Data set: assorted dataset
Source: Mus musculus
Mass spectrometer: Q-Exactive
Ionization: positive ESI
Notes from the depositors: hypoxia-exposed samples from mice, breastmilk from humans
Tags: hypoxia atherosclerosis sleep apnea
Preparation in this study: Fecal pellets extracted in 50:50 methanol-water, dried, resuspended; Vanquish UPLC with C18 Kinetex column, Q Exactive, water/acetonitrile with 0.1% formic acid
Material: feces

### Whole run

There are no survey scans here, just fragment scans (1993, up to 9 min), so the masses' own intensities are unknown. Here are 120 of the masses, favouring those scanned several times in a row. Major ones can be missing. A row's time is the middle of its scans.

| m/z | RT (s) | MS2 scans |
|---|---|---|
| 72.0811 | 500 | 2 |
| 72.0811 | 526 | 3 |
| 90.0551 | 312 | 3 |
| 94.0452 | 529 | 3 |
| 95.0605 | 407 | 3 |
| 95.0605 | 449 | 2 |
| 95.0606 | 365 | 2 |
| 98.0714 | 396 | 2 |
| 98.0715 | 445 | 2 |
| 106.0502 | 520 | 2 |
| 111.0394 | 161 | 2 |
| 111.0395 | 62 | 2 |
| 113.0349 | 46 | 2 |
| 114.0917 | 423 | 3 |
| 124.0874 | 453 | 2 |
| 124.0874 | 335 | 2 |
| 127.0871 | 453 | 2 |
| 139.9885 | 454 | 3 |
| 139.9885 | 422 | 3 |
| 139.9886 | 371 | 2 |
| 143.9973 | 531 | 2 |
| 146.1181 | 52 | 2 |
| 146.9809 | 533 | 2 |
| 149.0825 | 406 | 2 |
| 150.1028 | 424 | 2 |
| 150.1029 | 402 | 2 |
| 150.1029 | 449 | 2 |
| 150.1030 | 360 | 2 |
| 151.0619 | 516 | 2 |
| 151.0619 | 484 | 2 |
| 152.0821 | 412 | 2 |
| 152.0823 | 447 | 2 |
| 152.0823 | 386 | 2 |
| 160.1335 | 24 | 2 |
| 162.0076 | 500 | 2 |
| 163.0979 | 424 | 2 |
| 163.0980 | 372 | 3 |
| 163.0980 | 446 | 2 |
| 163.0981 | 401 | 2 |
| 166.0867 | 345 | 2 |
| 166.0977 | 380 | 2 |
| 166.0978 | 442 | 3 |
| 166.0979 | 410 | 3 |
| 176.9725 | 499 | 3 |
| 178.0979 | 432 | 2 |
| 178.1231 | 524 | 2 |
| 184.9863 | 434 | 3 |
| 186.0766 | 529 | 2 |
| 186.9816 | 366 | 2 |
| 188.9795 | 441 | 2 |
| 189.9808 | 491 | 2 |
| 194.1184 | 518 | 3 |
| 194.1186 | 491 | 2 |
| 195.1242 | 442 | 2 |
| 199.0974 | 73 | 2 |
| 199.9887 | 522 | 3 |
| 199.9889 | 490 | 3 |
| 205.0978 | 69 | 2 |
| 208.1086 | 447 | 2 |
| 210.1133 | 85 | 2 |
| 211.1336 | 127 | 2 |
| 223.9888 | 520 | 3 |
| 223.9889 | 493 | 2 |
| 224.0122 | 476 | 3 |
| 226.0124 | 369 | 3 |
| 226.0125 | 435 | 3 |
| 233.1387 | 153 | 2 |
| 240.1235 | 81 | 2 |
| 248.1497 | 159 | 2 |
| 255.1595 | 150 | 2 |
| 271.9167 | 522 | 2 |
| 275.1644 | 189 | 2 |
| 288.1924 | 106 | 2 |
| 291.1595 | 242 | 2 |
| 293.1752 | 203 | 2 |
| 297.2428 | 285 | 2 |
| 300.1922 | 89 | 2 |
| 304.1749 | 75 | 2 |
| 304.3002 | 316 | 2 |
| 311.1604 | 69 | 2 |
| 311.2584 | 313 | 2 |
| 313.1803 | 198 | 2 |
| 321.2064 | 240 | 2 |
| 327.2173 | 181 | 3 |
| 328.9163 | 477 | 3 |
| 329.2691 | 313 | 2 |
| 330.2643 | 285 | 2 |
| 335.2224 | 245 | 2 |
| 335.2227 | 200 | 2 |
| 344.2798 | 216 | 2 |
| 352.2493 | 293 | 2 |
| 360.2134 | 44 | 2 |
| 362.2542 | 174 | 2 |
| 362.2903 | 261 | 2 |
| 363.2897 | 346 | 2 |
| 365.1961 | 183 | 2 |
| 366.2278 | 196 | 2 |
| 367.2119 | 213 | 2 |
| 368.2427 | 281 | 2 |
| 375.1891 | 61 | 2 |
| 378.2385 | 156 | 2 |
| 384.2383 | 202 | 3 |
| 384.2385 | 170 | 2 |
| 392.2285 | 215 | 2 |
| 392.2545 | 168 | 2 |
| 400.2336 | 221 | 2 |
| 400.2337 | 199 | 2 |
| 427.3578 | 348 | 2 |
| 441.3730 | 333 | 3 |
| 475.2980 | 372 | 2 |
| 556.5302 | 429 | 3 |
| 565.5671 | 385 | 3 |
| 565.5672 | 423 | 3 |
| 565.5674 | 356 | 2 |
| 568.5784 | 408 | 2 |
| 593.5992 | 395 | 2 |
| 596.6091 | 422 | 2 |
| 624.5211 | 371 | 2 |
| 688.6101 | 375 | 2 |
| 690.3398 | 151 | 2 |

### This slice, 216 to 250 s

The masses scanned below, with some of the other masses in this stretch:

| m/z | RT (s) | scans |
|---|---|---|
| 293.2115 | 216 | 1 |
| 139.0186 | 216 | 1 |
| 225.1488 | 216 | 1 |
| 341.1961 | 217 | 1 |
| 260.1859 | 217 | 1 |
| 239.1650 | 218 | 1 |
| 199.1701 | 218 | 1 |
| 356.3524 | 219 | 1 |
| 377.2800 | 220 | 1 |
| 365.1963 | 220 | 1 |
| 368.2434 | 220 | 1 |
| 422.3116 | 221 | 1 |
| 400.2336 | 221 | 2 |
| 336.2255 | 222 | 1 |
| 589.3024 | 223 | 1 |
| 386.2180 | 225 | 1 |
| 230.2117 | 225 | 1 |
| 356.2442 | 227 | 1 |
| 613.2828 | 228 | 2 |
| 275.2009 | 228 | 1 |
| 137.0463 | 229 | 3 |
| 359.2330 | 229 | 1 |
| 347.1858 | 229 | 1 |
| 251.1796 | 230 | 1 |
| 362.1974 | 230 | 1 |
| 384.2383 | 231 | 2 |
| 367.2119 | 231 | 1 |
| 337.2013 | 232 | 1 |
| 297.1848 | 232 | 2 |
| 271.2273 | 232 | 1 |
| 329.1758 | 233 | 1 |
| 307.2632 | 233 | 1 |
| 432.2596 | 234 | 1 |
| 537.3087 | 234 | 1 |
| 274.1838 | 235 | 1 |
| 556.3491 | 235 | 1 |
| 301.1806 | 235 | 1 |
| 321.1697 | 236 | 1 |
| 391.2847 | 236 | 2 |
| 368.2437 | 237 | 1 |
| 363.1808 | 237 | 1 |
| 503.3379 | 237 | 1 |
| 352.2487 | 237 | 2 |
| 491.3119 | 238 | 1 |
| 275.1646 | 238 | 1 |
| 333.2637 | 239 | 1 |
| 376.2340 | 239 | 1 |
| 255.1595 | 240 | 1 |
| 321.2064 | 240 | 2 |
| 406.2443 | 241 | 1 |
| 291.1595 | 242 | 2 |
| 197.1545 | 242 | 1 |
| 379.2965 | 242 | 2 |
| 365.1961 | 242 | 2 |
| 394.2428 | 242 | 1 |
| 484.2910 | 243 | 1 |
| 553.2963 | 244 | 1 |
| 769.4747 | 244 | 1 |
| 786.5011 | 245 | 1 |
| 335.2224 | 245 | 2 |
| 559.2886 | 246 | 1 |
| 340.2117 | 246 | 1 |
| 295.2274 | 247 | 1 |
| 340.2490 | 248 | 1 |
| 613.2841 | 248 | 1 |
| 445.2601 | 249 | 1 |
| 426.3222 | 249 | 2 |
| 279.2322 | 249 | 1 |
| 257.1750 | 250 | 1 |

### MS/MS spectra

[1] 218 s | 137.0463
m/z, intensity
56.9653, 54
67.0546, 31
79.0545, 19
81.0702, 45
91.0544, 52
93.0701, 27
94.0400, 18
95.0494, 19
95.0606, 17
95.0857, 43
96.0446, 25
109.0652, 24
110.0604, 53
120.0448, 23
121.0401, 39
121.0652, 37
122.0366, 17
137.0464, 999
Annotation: Likely formula C5H4N4O ([M+H]+, ion C5H5N4O+).

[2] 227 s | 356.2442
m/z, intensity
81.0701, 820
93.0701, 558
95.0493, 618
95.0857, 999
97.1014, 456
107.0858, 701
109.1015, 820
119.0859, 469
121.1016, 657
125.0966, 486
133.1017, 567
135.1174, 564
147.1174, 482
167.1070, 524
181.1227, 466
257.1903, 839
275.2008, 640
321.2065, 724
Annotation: Ion formula probably C19H34NO5+.
Peak formulas, by exact mass: 81.0701: C6H9+ | 93.0701: C7H9+ | 95.0493: C6H7O+ | 95.0857: C7H11+ | 97.1014: C7H13+ | 107.0858: C8H11+ | 109.1015: C8H13+ | 119.0859: C9H11+ | 125.0966: C8H13O+ | 135.1174: C10H15+ | 147.1174: C11H15+ | 167.1070: C10H15O2+ | 181.1227: C11H17O2+ | 257.1903: C18H25O+ | 275.2008: C18H27O2+ | 321.2065: C19H29O4+

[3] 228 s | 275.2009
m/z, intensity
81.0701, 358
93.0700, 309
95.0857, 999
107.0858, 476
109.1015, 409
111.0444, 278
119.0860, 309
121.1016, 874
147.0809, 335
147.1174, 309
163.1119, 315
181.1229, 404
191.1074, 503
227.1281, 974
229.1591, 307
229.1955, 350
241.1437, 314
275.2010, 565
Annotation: Ion formula C18H27O2+; adduct and structure open.
Peak formulas, by exact mass: 81.0701: C6H9+ | 93.0700: C7H9+ | 95.0857: C7H11+ | 107.0858: C8H11+ | 109.1015: C8H13+ | 111.0444: C6H7O2+ | 119.0860: C9H11+ | 147.0809: C10H11O+ | 147.1174: C11H15+ | 163.1119: C11H15O+ | 181.1229: C11H17O2+ | 191.1074: C12H15O2+ | 229.1591: C16H21O+ | 229.1955: C17H25+ | 275.2010: C18H27O2+ (precursor)

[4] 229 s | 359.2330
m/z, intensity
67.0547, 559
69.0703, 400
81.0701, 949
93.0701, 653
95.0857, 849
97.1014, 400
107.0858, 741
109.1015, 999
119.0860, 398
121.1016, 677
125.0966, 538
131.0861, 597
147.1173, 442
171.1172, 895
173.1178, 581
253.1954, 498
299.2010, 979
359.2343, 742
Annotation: Low-mass fragments fit 173.1178 C9H17O3+, 171.1172 C13H15+, 147.1173 C11H15+, 131.0861 C10H11+, 125.0966 C8H13O+, 119.0860 C9H11+, 109.1015 C8H13+, 107.0858 C8H11+, 97.1014 C7H13+, 95.0857 C7H11+, 93.0701 C7H9+, 81.0701 C6H9+, 69.0703 C5H9+, 67.0547 C5H7+. No formula scored well. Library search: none.

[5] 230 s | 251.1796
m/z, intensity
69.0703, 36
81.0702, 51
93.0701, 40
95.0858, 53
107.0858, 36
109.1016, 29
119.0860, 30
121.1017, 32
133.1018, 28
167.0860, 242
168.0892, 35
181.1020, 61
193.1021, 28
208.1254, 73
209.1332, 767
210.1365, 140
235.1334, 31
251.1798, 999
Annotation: Ion formula C19H23+; adduct and structure open.
Peak formulas, by exact mass: 69.0703: C5H9+ | 81.0702: C6H9+ | 93.0701: C7H9+ | 95.0858: C7H11+ | 107.0858: C8H11+ | 167.0860: C13H11+ | 181.1020: C14H13+ | 209.1332: C16H17+ | 251.1798: C19H23+ (precursor)

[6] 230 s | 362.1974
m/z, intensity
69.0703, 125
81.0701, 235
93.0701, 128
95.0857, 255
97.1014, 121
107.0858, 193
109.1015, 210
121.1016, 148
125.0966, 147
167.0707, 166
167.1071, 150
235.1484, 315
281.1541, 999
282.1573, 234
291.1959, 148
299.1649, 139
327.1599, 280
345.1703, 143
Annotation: Ion formula probably C20H28NO5+.
Peak formulas, by exact mass: 69.0703: C5H9+ | 81.0701: C6H9+ | 93.0701: C7H9+ | 95.0857: C7H11+ | 97.1014: C7H13+ | 107.0858: C8H11+ | 109.1015: C8H13+ | 125.0966: C8H13O+ | 167.0707: C9H11O3+ | 167.1071: C10H15O2+ | 235.1484: C18H19+ | 281.1541: C19H21O2+ | 291.1959: C18H27O3+ | 299.1649: C19H23O3+ | 327.1599: C20H23O4+ | 345.1703: C20H25O5+

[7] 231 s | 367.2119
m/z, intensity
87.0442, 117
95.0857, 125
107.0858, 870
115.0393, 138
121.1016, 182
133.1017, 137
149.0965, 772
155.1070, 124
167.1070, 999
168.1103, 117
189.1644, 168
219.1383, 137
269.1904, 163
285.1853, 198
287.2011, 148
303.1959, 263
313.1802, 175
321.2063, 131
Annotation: Ion formula C20H31O6+; adduct and structure open.
Peak formulas, by exact mass: 87.0442: C4H7O2+ | 95.0857: C7H11+ | 107.0858: C8H11+ | 115.0393: C5H7O3+ | 149.0965: C10H13O+ | 155.1070: C9H15O2+ | 167.1070: C10H15O2+ | 189.1644: C14H21+ | 219.1383: C14H19O2+ | 269.1904: C19H25O+ | 285.1853: C19H25O2+ | 287.2011: C19H27O2+ | 303.1959: C19H27O3+ | 313.1802: C20H25O3+ | 321.2063: C19H29O4+

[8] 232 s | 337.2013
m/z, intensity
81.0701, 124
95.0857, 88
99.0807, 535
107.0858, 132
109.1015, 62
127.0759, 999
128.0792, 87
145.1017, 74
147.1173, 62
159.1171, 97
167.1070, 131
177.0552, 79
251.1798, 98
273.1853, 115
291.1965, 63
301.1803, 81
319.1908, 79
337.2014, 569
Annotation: Ion formula probably C19H29O5+.
Peak formulas, by exact mass: 81.0701: C6H9+ | 95.0857: C7H11+ | 99.0807: C6H11O+ | 107.0858: C8H11+ | 109.1015: C8H13+ | 127.0759: C7H11O2+ | 145.1017: C11H13+ | 147.1173: C11H15+ | 159.1171: C12H15+ | 167.1070: C10H15O2+ | 177.0552: C10H9O3+ | 273.1853: C18H25O2+ | 291.1965: C18H27O3+ | 301.1803: C19H25O3+ | 319.1908: C19H27O4+ | 337.2014: C19H29O5+ (precursor)

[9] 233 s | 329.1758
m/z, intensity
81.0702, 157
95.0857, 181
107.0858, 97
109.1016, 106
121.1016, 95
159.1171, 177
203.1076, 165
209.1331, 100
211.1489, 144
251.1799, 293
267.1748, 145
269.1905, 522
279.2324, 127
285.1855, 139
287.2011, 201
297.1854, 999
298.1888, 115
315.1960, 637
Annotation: Ion formula probably C20H25O4+.
Peak formulas, by exact mass: 81.0702: C6H9+ | 95.0857: C7H11+ | 107.0858: C8H11+ | 109.1016: C8H13+ | 159.1171: C12H15+ | 203.1076: C13H15O2+ | 209.1331: C16H17+ | 211.1489: C16H19+ | 251.1799: C19H23+ | 267.1748: C19H23O+ | 285.1855: C19H25O2+

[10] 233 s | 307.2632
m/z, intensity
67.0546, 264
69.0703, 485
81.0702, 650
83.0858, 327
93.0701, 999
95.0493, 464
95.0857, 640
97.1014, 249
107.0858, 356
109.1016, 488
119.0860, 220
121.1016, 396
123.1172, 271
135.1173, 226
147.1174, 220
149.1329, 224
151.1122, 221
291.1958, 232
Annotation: Likely formula C20H34O2 ([M+H]+, ion C20H35O2+). This scan alone may not settle the call.
Peak formulas, by exact mass: 67.0546: C5H7+ | 69.0703: C5H9+ | 81.0702: C6H9+ | 83.0858: C6H11+ | 93.0701: C7H9+ | 95.0493: C6H7O+ | 95.0857: C7H11+ | 97.1014: C7H13+ | 107.0858: C8H11+ | 109.1016: C8H13+ | 119.0860: C9H11+ | 123.1172: C9H15+ | 135.1173: C10H15+ | 147.1174: C11H15+ | 149.1329: C11H17+ | 151.1122: C10H15O+
Possible structures for C20H34O2 [M+H]+ (probability): C=CC(C)(CCC=C(C)C)OC(O)C=C(C)CCC=C(C)C 5% | Plaunotol, CC(C)=CCCC(C)=CCCC(=CCCC(C)=CCO)CO 4% | something else 91%

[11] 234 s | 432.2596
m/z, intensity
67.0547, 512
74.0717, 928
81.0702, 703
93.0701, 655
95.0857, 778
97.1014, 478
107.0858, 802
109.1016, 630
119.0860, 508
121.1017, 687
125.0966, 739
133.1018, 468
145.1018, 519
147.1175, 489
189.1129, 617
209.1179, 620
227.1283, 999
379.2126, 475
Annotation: Ion formula probably C21H38NO8+.
Peak formulas, by exact mass: 67.0547: C5H7+ | 81.0702: C6H9+ | 93.0701: C7H9+ | 95.0857: C7H11+ | 97.1014: C7H13+ | 107.0858: C8H11+ | 109.1016: C8H13+ | 119.0860: C9H11+ | 125.0966: C8H13O+ | 145.1018: C11H13+ | 147.1175: C11H15+ | 189.1129: C9H17O4+ | 209.1179: C12H17O3+ | 227.1283: C12H19O4+ | 379.2126: C21H31O6+

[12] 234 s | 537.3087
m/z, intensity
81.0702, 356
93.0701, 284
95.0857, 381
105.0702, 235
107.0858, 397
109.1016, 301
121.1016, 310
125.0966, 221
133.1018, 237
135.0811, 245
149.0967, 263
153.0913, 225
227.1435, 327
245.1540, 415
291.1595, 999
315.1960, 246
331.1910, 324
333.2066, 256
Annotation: Low-mass fragments fit 149.0967 C10H13O+, 135.0811 C9H11O+, 125.0966 C8H13O+, 109.1016 C8H13+, 107.0858 C8H11+, 105.0702 C8H9+, 95.0857 C7H11+, 93.0701 C7H9+, 81.0702 C6H9+. No formula scored well. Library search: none.

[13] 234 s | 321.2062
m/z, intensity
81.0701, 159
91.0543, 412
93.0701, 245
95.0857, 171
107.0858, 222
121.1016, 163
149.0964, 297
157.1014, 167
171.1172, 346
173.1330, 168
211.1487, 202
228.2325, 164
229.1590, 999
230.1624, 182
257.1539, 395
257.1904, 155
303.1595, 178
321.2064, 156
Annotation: Ion formula C19H29O4+; adduct and structure open.
Peak formulas, by exact mass: 81.0701: C6H9+ | 91.0543: C7H7+ | 93.0701: C7H9+ | 95.0857: C7H11+ | 107.0858: C8H11+ | 149.0964: C10H13O+ | 157.1014: C12H13+ | 171.1172: C13H15+ | 173.1330: C13H17+ | 211.1487: C16H19+ | 229.1590: C16H21O+ | 257.1539: C17H21O2+ | 257.1904: C18H25O+ | 321.2064: C19H29O4+ (precursor)

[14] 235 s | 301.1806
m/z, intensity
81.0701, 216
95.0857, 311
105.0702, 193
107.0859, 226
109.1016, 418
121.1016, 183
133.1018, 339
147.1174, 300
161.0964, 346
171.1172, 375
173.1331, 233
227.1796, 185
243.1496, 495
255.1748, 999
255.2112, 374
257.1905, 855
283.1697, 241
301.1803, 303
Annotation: Ion formula C19H25O3+; adduct and structure open.
Peak formulas, by exact mass: 81.0701: C6H9+ | 95.0857: C7H11+ | 105.0702: C8H9+ | 107.0859: C8H11+ | 109.1016: C8H13+ | 147.1174: C11H15+ | 161.0964: C11H13O+ | 171.1172: C13H15+ | 173.1331: C13H17+ | 227.1796: C17H23+ | 255.1748: C18H23O+ | 257.1905: C18H25O+ | 283.1697: C19H23O2+ | 301.1803: C19H25O3+ (precursor)

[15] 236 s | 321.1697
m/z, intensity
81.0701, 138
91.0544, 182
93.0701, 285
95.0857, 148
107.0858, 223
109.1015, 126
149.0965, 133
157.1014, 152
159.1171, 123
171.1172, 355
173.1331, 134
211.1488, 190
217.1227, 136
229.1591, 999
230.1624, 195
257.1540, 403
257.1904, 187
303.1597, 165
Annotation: Likely formula C18H24O5 ([M+H]+, ion C18H25O5+).
Peak formulas, by exact mass: 81.0701: C6H9+ | 91.0544: C7H7+ | 93.0701: C7H9+ | 95.0857: C7H11+ | 107.0858: C8H11+ | 109.1015: C8H13+ | 149.0965: C10H13O+ | 157.1014: C12H13+ | 159.1171: C12H15+ | 171.1172: C13H15+ | 173.1331: C13H17+ | 211.1488: C16H19+ | 217.1227: C14H17O2+ | 229.1591: C16H21O+ | 257.1540: C17H21O2+ | 303.1597: C18H23O4+

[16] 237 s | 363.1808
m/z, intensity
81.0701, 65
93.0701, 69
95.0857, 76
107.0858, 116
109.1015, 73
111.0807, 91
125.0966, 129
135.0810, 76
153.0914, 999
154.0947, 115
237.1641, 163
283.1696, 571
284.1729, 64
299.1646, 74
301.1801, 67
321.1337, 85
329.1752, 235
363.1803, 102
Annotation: Likely formula C20H26O6 ([M+H]+, ion C20H27O6+).
Peak formulas, by exact mass: 81.0701: C6H9+ | 93.0701: C7H9+ | 95.0857: C7H11+ | 107.0858: C8H11+ | 109.1015: C8H13+ | 111.0807: C7H11O+ | 125.0966: C8H13O+ | 135.0810: C9H11O+ | 153.0914: C9H13O2+ | 237.1641: C18H21+ | 283.1696: C19H23O2+ | 299.1646: C19H23O3+ | 301.1801: C19H25O3+ | 321.1337: C17H21O6+ | 363.1803: C20H27O6+ (precursor)

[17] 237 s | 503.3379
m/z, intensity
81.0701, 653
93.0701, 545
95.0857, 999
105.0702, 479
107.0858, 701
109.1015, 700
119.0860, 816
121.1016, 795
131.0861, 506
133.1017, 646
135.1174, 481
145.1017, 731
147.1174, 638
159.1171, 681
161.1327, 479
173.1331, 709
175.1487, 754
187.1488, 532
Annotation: Ion formula C30H47O6+; adduct and structure open.
Peak formulas, by exact mass: 81.0701: C6H9+ | 93.0701: C7H9+ | 95.0857: C7H11+ | 105.0702: C8H9+ | 107.0858: C8H11+ | 109.1015: C8H13+ | 119.0860: C9H11+ | 131.0861: C10H11+ | 135.1174: C10H15+ | 145.1017: C11H13+ | 147.1174: C11H15+ | 159.1171: C12H15+ | 161.1327: C12H17+ | 173.1331: C13H17+ | 175.1487: C13H19+ | 187.1488: C14H19+

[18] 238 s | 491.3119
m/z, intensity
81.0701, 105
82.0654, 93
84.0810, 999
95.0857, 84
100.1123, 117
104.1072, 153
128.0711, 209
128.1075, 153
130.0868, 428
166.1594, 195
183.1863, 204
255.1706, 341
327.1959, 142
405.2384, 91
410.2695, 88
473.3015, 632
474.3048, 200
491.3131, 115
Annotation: Ion formula probably C27H43N2O6+.
Peak formulas, by exact mass: 81.0701: C6H9+ | 82.0654: C5H8N+ | 84.0810: C5H10N+ | 95.0857: C7H11+ | 100.1123: C6H14N+ | 104.1072: C5H14NO+ | 128.0711: C6H10NO2+ | 128.1075: C7H14NO+ | 130.0868: C6H12NO2+ | 166.1594: C11H20N+ | 183.1863: C11H23N2+ | 255.1706: C13H23N2O3+ | 327.1959: C21H27O3+ | 405.2384: C22H33N2O5+ | 410.2695: C26H36NO3+ | 473.3015: C27H41N2O5+ | 491.3131: C27H43N2O6+ (precursor)

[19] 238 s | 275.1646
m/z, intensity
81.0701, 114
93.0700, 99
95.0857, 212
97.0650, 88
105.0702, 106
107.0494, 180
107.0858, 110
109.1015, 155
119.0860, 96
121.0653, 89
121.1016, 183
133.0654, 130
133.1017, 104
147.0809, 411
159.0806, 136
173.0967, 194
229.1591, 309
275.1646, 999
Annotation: Tentatively Podocarpic acid, CC1(C(=O)O)CCCC2(C)c3cc(O)ccc3CCC12 or a related isomer (C17H22O3, [M+H]+).
Peak formulas, by exact mass: 81.0701: C6H9+ | 93.0700: C7H9+ | 95.0857: C7H11+ | 97.0650: C6H9O+ | 105.0702: C8H9+ | 107.0494: C7H7O+ | 107.0858: C8H11+ | 109.1015: C8H13+ | 119.0860: C9H11+ | 121.0653: C8H9O+ | 133.0654: C9H9O+ | 147.0809: C10H11O+ | 159.0806: C11H11O+ | 173.0967: C12H13O+ | 229.1591: C16H21O+ | 275.1646: C17H23O3+ (precursor)
Possible structures for C17H22O3 [M+H]+ (probability): Podocarpic acid, CC1(C(=O)O)CCCC2(C)c3cc(O)ccc3CCC12 17% | 13-Hydroxy-8,11,13-podocarpatrien-18-oic acid, CC1(C(=O)O)CCCC2(C)c3ccc(O)cc3CCC12 16% | something else 67%

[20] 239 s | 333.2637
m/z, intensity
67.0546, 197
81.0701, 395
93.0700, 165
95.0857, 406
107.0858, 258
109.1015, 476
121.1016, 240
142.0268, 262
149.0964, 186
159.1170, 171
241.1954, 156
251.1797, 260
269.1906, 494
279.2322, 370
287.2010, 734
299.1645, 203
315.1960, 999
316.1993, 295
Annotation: Likely formula C18H36O5 ([M+H]+, ion C18H37O5+).

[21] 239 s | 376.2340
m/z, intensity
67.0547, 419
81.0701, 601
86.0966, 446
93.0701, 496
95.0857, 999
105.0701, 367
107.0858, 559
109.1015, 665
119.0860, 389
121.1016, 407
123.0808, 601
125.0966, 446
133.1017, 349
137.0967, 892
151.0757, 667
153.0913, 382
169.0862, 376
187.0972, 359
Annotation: Ion formula C18H34NO7+; adduct and structure open.
Peak formulas, by exact mass: 67.0547: C5H7+ | 81.0701: C6H9+ | 93.0701: C7H9+ | 95.0857: C7H11+ | 105.0701: C8H9+ | 107.0858: C8H11+ | 109.1015: C8H13+ | 119.0860: C9H11+ | 123.0808: C8H11O+ | 125.0966: C8H13O+ | 137.0967: C9H13O+ | 151.0757: C9H11O2+ | 153.0913: C9H13O2+ | 169.0862: C9H13O3+ | 187.0972: C9H15O4+

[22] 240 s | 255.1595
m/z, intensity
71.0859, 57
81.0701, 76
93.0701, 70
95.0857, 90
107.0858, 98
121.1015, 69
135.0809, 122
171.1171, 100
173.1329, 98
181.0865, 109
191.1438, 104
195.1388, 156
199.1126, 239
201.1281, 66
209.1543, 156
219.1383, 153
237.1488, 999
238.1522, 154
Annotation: Ion formula C14H23O4+; adduct and structure open.
Peak formulas, by exact mass: 71.0859: C5H11+ | 81.0701: C6H9+ | 93.0701: C7H9+ | 95.0857: C7H11+ | 107.0858: C8H11+ | 135.0809: C9H11O+ | 171.1171: C13H15+ | 173.1329: C13H17+ | 181.0865: C10H13O3+ | 191.1438: C13H19O+ | 195.1388: C12H19O2+ | 201.1281: C14H17O+ | 209.1543: C13H21O2+ | 219.1383: C14H19O2+ | 237.1488: C14H21O3+

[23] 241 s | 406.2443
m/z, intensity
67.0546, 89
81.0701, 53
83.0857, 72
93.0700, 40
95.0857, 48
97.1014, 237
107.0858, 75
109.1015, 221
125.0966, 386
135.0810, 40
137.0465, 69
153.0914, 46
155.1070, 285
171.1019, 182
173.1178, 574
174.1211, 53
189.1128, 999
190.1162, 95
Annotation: Likely formula C19H32O8 ([M+NH4]+, ion C19H36NO8+). Likely class: Fatty Acyls.
Peak formulas, by exact mass: 67.0546: C5H7+ | 81.0701: C6H9+ | 83.0857: C6H11+ | 93.0700: C7H9+ | 95.0857: C7H11+ | 97.1014: C7H13+ | 107.0858: C8H11+ | 109.1015: C8H13+ | 125.0966: C8H13O+ | 135.0810: C9H11O+ | 153.0914: C9H13O2+ | 155.1070: C9H15O2+ | 171.1019: C9H15O3+ | 173.1178: C9H17O3+ | 189.1128: C9H17O4+
Possible structures for C19H32O8 [M+NH4]+ (probability): 9-(8-carboxyoctanoyloxymethoxy)-9-oxononanoic acid, O=C(O)CCCCCCCC(=O)OCOC(=O)CCCCCCCC(=O)O 20% | O=C(O)CCCCCCCC(=O)OC(CCCCCCCC(=O)O)C(=O)O (in silico) 3% | something else 77%

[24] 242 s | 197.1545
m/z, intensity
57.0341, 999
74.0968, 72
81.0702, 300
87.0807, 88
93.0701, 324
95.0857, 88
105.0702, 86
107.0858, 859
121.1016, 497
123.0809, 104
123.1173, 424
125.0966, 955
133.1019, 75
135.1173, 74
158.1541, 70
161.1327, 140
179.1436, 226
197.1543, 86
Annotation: Ion formula C12H21O2+; adduct and structure open.
Peak formulas, by exact mass: 57.0341: C3H5O+ | 81.0702: C6H9+ | 87.0807: C5H11O+ | 93.0701: C7H9+ | 95.0857: C7H11+ | 105.0702: C8H9+ | 107.0858: C8H11+ | 123.0809: C8H11O+ | 123.1173: C9H15+ | 125.0966: C8H13O+ | 135.1173: C10H15+ | 161.1327: C12H17+ | 179.1436: C12H19O+ | 197.1543: C12H21O2+ (precursor)

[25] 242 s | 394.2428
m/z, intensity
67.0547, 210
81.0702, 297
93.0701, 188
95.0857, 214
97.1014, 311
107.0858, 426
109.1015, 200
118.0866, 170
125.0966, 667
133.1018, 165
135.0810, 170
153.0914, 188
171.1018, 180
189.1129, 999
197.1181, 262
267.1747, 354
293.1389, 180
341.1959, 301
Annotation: Low-mass fragments fit 171.1018 C9H15O3+, 135.0810 C9H11O+, 125.0966 C8H13O+, 118.0866 C5H12NO2+, 109.1015 C8H13+, 107.0858 C8H11+, 97.1014 C7H13+, 95.0857 C7H11+, 93.0701 C7H9+, 81.0702 C6H9+, 67.0547 C5H7+. Tentative formulas, best first: C18H36NO8+, score 0.25. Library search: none.

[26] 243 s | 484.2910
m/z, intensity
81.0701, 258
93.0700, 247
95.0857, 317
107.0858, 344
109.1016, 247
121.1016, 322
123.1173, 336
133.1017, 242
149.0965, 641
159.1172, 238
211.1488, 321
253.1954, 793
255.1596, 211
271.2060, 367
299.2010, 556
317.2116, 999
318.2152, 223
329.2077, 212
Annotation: Ion formula probably C25H42NO8+.
Peak formulas, by exact mass: 81.0701: C6H9+ | 93.0700: C7H9+ | 95.0857: C7H11+ | 107.0858: C8H11+ | 109.1016: C8H13+ | 123.1173: C9H15+ | 149.0965: C10H13O+ | 159.1172: C12H15+ | 211.1488: C16H19+ | 253.1954: C19H25+ | 255.1596: C14H23O4+ | 271.2060: C19H27O+ | 317.2116: C20H29O3+

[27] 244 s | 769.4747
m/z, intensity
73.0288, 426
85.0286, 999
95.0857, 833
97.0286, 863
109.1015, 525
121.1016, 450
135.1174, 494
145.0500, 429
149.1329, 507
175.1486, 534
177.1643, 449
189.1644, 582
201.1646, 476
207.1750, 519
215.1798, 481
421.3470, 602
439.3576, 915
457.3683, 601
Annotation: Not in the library, but it fragments like Cauloside C (CC1(C)CCC2(C(=O)O)CCC3(C)C(=CCC4C5(C)CCC(OC6OCC(O)C(O)C6OC6OC(CO)C(O)C(O)C6O)C(C)(CO)C5CCC43C)C2C1) offset by +2.0157 = +H2. So [M+H]+ of C41H68O13. The formula is firmer than the structure.
Peak formulas, by exact mass: 73.0288: C3H5O2+ | 85.0286: C4H5O2+ | 95.0857: C7H11+ | 97.0286: C5H5O2+ | 109.1015: C8H13+ | 135.1174: C10H15+ | 145.0500: C6H9O4+ | 149.1329: C11H17+ | 175.1486: C13H19+ | 177.1643: C13H21+ | 189.1644: C14H21+ | 201.1646: C15H21+ | 207.1750: C14H23O+ | 215.1798: C16H23+ | 439.3576: C30H47O2+ | 457.3683: C30H49O3+

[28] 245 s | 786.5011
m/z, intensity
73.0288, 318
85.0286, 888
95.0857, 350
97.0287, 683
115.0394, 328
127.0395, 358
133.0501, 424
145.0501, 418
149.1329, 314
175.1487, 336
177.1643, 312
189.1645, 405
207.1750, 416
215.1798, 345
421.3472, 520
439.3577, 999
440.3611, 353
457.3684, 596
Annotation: Elutes with scan 27, and the two masses fit one molecule, C41H68O13, as [M+H]+ there and [M+NH4]+ here. The ion is then C41H72NO13+.
Peak formulas, by exact mass: 73.0288: C3H5O2+ | 85.0286: C4H5O2+ | 95.0857: C7H11+ | 97.0287: C5H5O2+ | 115.0394: C5H7O3+ | 127.0395: C6H7O3+ | 133.0501: C5H9O4+ | 145.0501: C6H9O4+ | 149.1329: C11H17+ | 175.1487: C13H19+ | 177.1643: C13H21+ | 189.1645: C14H21+ | 207.1750: C14H23O+ | 215.1798: C16H23+ | 421.3472: C30H45O+ | 439.3577: C30H47O2+ | 457.3684: C30H49O3+

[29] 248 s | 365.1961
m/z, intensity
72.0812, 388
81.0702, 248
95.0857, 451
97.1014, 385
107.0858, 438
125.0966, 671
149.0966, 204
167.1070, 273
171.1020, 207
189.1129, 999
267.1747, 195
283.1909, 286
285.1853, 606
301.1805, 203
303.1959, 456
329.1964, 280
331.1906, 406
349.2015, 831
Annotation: Likely formula C20H28O6 ([M+H]+, ion C20H29O6+).
Peak formulas, by exact mass: 81.0702: C6H9+ | 95.0857: C7H11+ | 97.1014: C7H13+ | 107.0858: C8H11+ | 125.0966: C8H13O+ | 149.0966: C10H13O+ | 167.1070: C10H15O2+ | 171.1020: C9H15O3+ | 189.1129: C9H17O4+ | 267.1747: C19H23O+ | 283.1909: C16H27O4+ | 285.1853: C19H25O2+ | 301.1805: C19H25O3+ | 303.1959: C19H27O3+

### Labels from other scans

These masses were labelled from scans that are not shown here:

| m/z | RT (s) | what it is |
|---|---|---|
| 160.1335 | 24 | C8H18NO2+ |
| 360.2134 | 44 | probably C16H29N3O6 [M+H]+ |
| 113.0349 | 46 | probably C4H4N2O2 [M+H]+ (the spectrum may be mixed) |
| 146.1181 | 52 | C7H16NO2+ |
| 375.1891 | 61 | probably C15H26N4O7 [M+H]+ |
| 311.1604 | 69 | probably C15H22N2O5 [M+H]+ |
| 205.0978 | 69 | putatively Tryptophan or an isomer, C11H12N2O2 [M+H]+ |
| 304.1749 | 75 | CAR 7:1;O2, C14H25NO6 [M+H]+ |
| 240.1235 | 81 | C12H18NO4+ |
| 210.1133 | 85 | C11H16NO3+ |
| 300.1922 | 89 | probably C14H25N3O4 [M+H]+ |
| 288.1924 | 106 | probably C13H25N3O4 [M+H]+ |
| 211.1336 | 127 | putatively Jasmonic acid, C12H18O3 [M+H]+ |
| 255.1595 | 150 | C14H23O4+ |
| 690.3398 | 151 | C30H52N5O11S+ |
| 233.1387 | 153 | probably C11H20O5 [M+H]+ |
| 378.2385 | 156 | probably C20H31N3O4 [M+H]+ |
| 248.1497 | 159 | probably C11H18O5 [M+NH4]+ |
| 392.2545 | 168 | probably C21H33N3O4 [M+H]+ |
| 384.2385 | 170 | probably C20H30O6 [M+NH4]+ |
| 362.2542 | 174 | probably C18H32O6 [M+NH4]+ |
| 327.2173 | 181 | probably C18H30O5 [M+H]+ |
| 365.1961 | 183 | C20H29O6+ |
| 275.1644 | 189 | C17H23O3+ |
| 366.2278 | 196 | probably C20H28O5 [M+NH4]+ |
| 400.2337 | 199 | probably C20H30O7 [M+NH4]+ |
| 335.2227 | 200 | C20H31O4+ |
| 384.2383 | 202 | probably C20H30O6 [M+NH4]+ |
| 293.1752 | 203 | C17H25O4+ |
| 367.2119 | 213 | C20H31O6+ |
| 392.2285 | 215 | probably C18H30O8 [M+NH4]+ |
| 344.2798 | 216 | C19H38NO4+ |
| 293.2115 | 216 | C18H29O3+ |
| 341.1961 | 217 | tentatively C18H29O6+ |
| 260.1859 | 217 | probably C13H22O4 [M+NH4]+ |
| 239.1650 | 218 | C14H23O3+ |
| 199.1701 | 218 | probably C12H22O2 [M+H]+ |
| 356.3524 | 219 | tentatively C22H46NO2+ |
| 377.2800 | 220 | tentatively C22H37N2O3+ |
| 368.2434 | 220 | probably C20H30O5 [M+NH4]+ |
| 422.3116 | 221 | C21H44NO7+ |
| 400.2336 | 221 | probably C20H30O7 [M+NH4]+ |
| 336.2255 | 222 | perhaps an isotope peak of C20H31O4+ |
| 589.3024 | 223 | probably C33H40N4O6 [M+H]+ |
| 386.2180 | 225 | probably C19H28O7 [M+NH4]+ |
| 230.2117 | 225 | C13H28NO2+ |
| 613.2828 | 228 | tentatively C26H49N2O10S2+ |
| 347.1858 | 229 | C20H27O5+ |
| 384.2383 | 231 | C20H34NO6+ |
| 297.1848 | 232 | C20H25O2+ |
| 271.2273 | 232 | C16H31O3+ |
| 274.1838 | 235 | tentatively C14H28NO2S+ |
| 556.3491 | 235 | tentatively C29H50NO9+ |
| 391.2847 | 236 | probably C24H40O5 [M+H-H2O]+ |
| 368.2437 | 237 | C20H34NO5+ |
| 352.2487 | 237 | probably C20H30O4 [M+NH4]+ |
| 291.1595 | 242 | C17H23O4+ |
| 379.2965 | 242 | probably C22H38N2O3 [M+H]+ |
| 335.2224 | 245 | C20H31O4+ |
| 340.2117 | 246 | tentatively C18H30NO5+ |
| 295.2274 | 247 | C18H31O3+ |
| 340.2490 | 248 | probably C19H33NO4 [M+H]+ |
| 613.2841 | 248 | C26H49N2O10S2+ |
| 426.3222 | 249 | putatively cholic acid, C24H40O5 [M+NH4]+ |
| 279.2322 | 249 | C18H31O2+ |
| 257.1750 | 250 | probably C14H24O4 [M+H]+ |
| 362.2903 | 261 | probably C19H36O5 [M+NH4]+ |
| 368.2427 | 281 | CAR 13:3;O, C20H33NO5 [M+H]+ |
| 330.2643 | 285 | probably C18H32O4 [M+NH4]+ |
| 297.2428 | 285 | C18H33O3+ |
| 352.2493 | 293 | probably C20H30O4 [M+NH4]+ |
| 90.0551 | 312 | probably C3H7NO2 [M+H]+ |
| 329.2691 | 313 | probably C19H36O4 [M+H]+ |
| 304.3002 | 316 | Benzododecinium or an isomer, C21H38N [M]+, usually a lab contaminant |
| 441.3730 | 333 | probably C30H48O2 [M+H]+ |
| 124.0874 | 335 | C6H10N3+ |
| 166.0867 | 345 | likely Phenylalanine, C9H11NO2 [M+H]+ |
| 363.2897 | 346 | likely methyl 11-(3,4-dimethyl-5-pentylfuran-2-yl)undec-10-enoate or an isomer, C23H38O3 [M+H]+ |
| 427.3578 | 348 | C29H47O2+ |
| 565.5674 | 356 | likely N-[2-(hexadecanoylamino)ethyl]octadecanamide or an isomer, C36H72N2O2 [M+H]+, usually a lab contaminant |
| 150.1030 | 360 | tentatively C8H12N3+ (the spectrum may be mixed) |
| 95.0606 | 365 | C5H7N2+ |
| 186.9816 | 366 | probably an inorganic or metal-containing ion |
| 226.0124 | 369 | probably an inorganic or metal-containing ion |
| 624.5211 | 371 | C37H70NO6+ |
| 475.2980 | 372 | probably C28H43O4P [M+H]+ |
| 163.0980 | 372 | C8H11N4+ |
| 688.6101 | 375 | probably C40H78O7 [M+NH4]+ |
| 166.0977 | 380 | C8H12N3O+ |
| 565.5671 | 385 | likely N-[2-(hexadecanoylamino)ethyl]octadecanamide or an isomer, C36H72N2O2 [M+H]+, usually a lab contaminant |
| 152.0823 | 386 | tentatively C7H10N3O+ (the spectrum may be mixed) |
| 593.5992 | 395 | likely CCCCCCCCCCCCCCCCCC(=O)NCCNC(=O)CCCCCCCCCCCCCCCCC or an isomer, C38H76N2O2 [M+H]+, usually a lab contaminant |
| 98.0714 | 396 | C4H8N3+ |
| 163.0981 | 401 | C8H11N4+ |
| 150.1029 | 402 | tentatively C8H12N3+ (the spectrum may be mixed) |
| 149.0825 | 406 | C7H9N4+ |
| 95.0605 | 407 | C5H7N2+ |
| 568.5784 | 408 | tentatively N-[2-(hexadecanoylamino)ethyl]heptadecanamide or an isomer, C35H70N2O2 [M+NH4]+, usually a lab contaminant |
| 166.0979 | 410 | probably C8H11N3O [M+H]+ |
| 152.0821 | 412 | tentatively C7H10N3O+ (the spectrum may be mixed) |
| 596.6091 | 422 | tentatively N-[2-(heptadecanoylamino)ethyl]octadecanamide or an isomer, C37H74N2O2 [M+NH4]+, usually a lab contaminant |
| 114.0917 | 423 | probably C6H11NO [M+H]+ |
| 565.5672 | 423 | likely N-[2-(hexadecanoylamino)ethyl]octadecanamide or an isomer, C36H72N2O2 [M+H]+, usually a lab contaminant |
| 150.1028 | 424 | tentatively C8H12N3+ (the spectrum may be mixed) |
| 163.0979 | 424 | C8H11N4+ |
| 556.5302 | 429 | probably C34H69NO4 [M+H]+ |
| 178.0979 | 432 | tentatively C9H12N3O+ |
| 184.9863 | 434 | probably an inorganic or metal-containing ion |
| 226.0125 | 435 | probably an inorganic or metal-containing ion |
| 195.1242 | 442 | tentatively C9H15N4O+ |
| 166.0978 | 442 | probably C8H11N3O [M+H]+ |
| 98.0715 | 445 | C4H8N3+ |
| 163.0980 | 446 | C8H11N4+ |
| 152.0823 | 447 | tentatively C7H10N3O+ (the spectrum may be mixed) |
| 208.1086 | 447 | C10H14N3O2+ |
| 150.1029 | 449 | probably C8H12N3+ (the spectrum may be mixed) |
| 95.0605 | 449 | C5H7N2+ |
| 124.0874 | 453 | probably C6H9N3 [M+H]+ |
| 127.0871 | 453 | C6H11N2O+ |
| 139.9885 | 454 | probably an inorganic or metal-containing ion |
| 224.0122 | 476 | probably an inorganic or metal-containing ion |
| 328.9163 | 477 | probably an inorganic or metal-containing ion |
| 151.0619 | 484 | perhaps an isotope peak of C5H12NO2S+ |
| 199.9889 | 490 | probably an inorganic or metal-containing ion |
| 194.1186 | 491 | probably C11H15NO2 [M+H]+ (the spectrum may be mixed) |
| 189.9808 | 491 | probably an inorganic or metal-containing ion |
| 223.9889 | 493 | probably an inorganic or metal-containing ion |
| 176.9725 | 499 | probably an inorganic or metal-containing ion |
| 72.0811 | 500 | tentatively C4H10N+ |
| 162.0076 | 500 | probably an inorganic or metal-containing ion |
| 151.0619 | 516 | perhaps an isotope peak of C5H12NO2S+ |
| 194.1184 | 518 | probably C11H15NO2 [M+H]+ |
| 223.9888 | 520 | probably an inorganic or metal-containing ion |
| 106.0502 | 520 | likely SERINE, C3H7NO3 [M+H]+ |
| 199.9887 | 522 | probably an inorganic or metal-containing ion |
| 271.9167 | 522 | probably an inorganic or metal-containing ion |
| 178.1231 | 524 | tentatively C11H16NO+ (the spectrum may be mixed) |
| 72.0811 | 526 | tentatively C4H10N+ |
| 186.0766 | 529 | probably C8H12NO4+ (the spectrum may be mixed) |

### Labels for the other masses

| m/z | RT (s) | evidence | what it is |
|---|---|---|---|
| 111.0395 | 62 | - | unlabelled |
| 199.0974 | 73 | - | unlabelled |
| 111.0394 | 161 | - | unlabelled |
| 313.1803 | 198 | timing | probably [M+H-2H2O]+ of the molecule that gives 366.2278 (C20H28O5) |
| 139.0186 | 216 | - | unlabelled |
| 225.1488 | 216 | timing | probably [M+H-H2O]+ of the molecule that gives 260.1859 (C13H22O4) |
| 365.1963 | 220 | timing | probably [M+H-H2O]+ of the molecule that gives 400.2336 (C20H30O7) |
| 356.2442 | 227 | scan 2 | tentatively C19H34NO5+ |
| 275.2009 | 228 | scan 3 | C18H27O2+ |
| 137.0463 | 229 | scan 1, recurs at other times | probably C5H4N4O [M+H]+ (perhaps background, or a peak's tail) |
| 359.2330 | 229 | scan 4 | unlabelled |
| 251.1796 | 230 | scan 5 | C19H23+ |
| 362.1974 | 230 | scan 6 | tentatively C20H28NO5+ |
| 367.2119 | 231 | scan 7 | C20H31O6+ |
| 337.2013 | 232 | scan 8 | tentatively C19H29O5+ |
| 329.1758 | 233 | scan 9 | tentatively C20H25O4+ |
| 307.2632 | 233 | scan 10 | probably C20H34O2 [M+H]+ |
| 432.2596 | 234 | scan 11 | tentatively C21H38NO8+ |
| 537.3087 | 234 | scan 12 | unlabelled |
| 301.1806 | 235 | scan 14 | C19H25O3+ |
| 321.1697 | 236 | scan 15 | probably C18H24O5 [M+H]+ |
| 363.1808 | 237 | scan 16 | probably C20H26O6 [M+H]+ |
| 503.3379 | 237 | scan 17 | C30H47O6+ |
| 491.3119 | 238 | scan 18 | tentatively C27H43N2O6+ |
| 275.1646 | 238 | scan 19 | tentatively Podocarpic acid or an isomer, C17H22O3 [M+H]+ |
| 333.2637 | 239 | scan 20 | probably C18H36O5 [M+H]+ |
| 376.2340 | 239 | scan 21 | C18H34NO7+ |
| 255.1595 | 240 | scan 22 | C14H23O4+ |
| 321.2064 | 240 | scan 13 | C19H29O4+ |
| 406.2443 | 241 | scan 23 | probably C19H32O8 [M+NH4]+ |
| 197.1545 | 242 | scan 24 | C12H21O2+ |
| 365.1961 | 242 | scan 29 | probably C20H28O6 [M+H]+ |
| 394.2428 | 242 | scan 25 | unlabelled |
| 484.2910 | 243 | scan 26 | tentatively C25H42NO8+ |
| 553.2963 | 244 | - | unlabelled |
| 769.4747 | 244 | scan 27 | probably C41H68O13 [M+H]+ |
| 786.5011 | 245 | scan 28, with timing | probably [M+NH4]+ of the molecule that gives 769.4747 (C41H68O13) |
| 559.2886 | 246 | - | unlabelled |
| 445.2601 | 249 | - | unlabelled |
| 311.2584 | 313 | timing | probably [M+H-H2O]+ of the molecule that gives 329.2691 (C19H36O4) |
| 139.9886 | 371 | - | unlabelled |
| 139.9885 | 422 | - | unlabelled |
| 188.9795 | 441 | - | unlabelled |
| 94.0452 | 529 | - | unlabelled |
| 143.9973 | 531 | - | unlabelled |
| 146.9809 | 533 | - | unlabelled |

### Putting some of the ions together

- At 196 s, 2 masses probably come from one molecule, C20H28O5: 366.2278 [M+NH4]+ and 313.1803 [M+H-2H2O]+.
- At 217 s, 2 masses probably come from one molecule, C13H22O4: 260.1859 [M+NH4]+ and 225.1488 [M+H-H2O]+.
- At 221 s, 2 masses probably come from one molecule, C20H30O7: 400.2336 [M+NH4]+ and 365.1963 [M+H-H2O]+.
- At 244 s, 2 masses probably come from one molecule, C41H68O13: 769.4747 [M+H]+ and 786.5011 [M+NH4]+.
- At 313 s, 2 masses probably come from one molecule, C19H36O4: 329.2691 [M+H]+ and 311.2584 [M+H-H2O]+.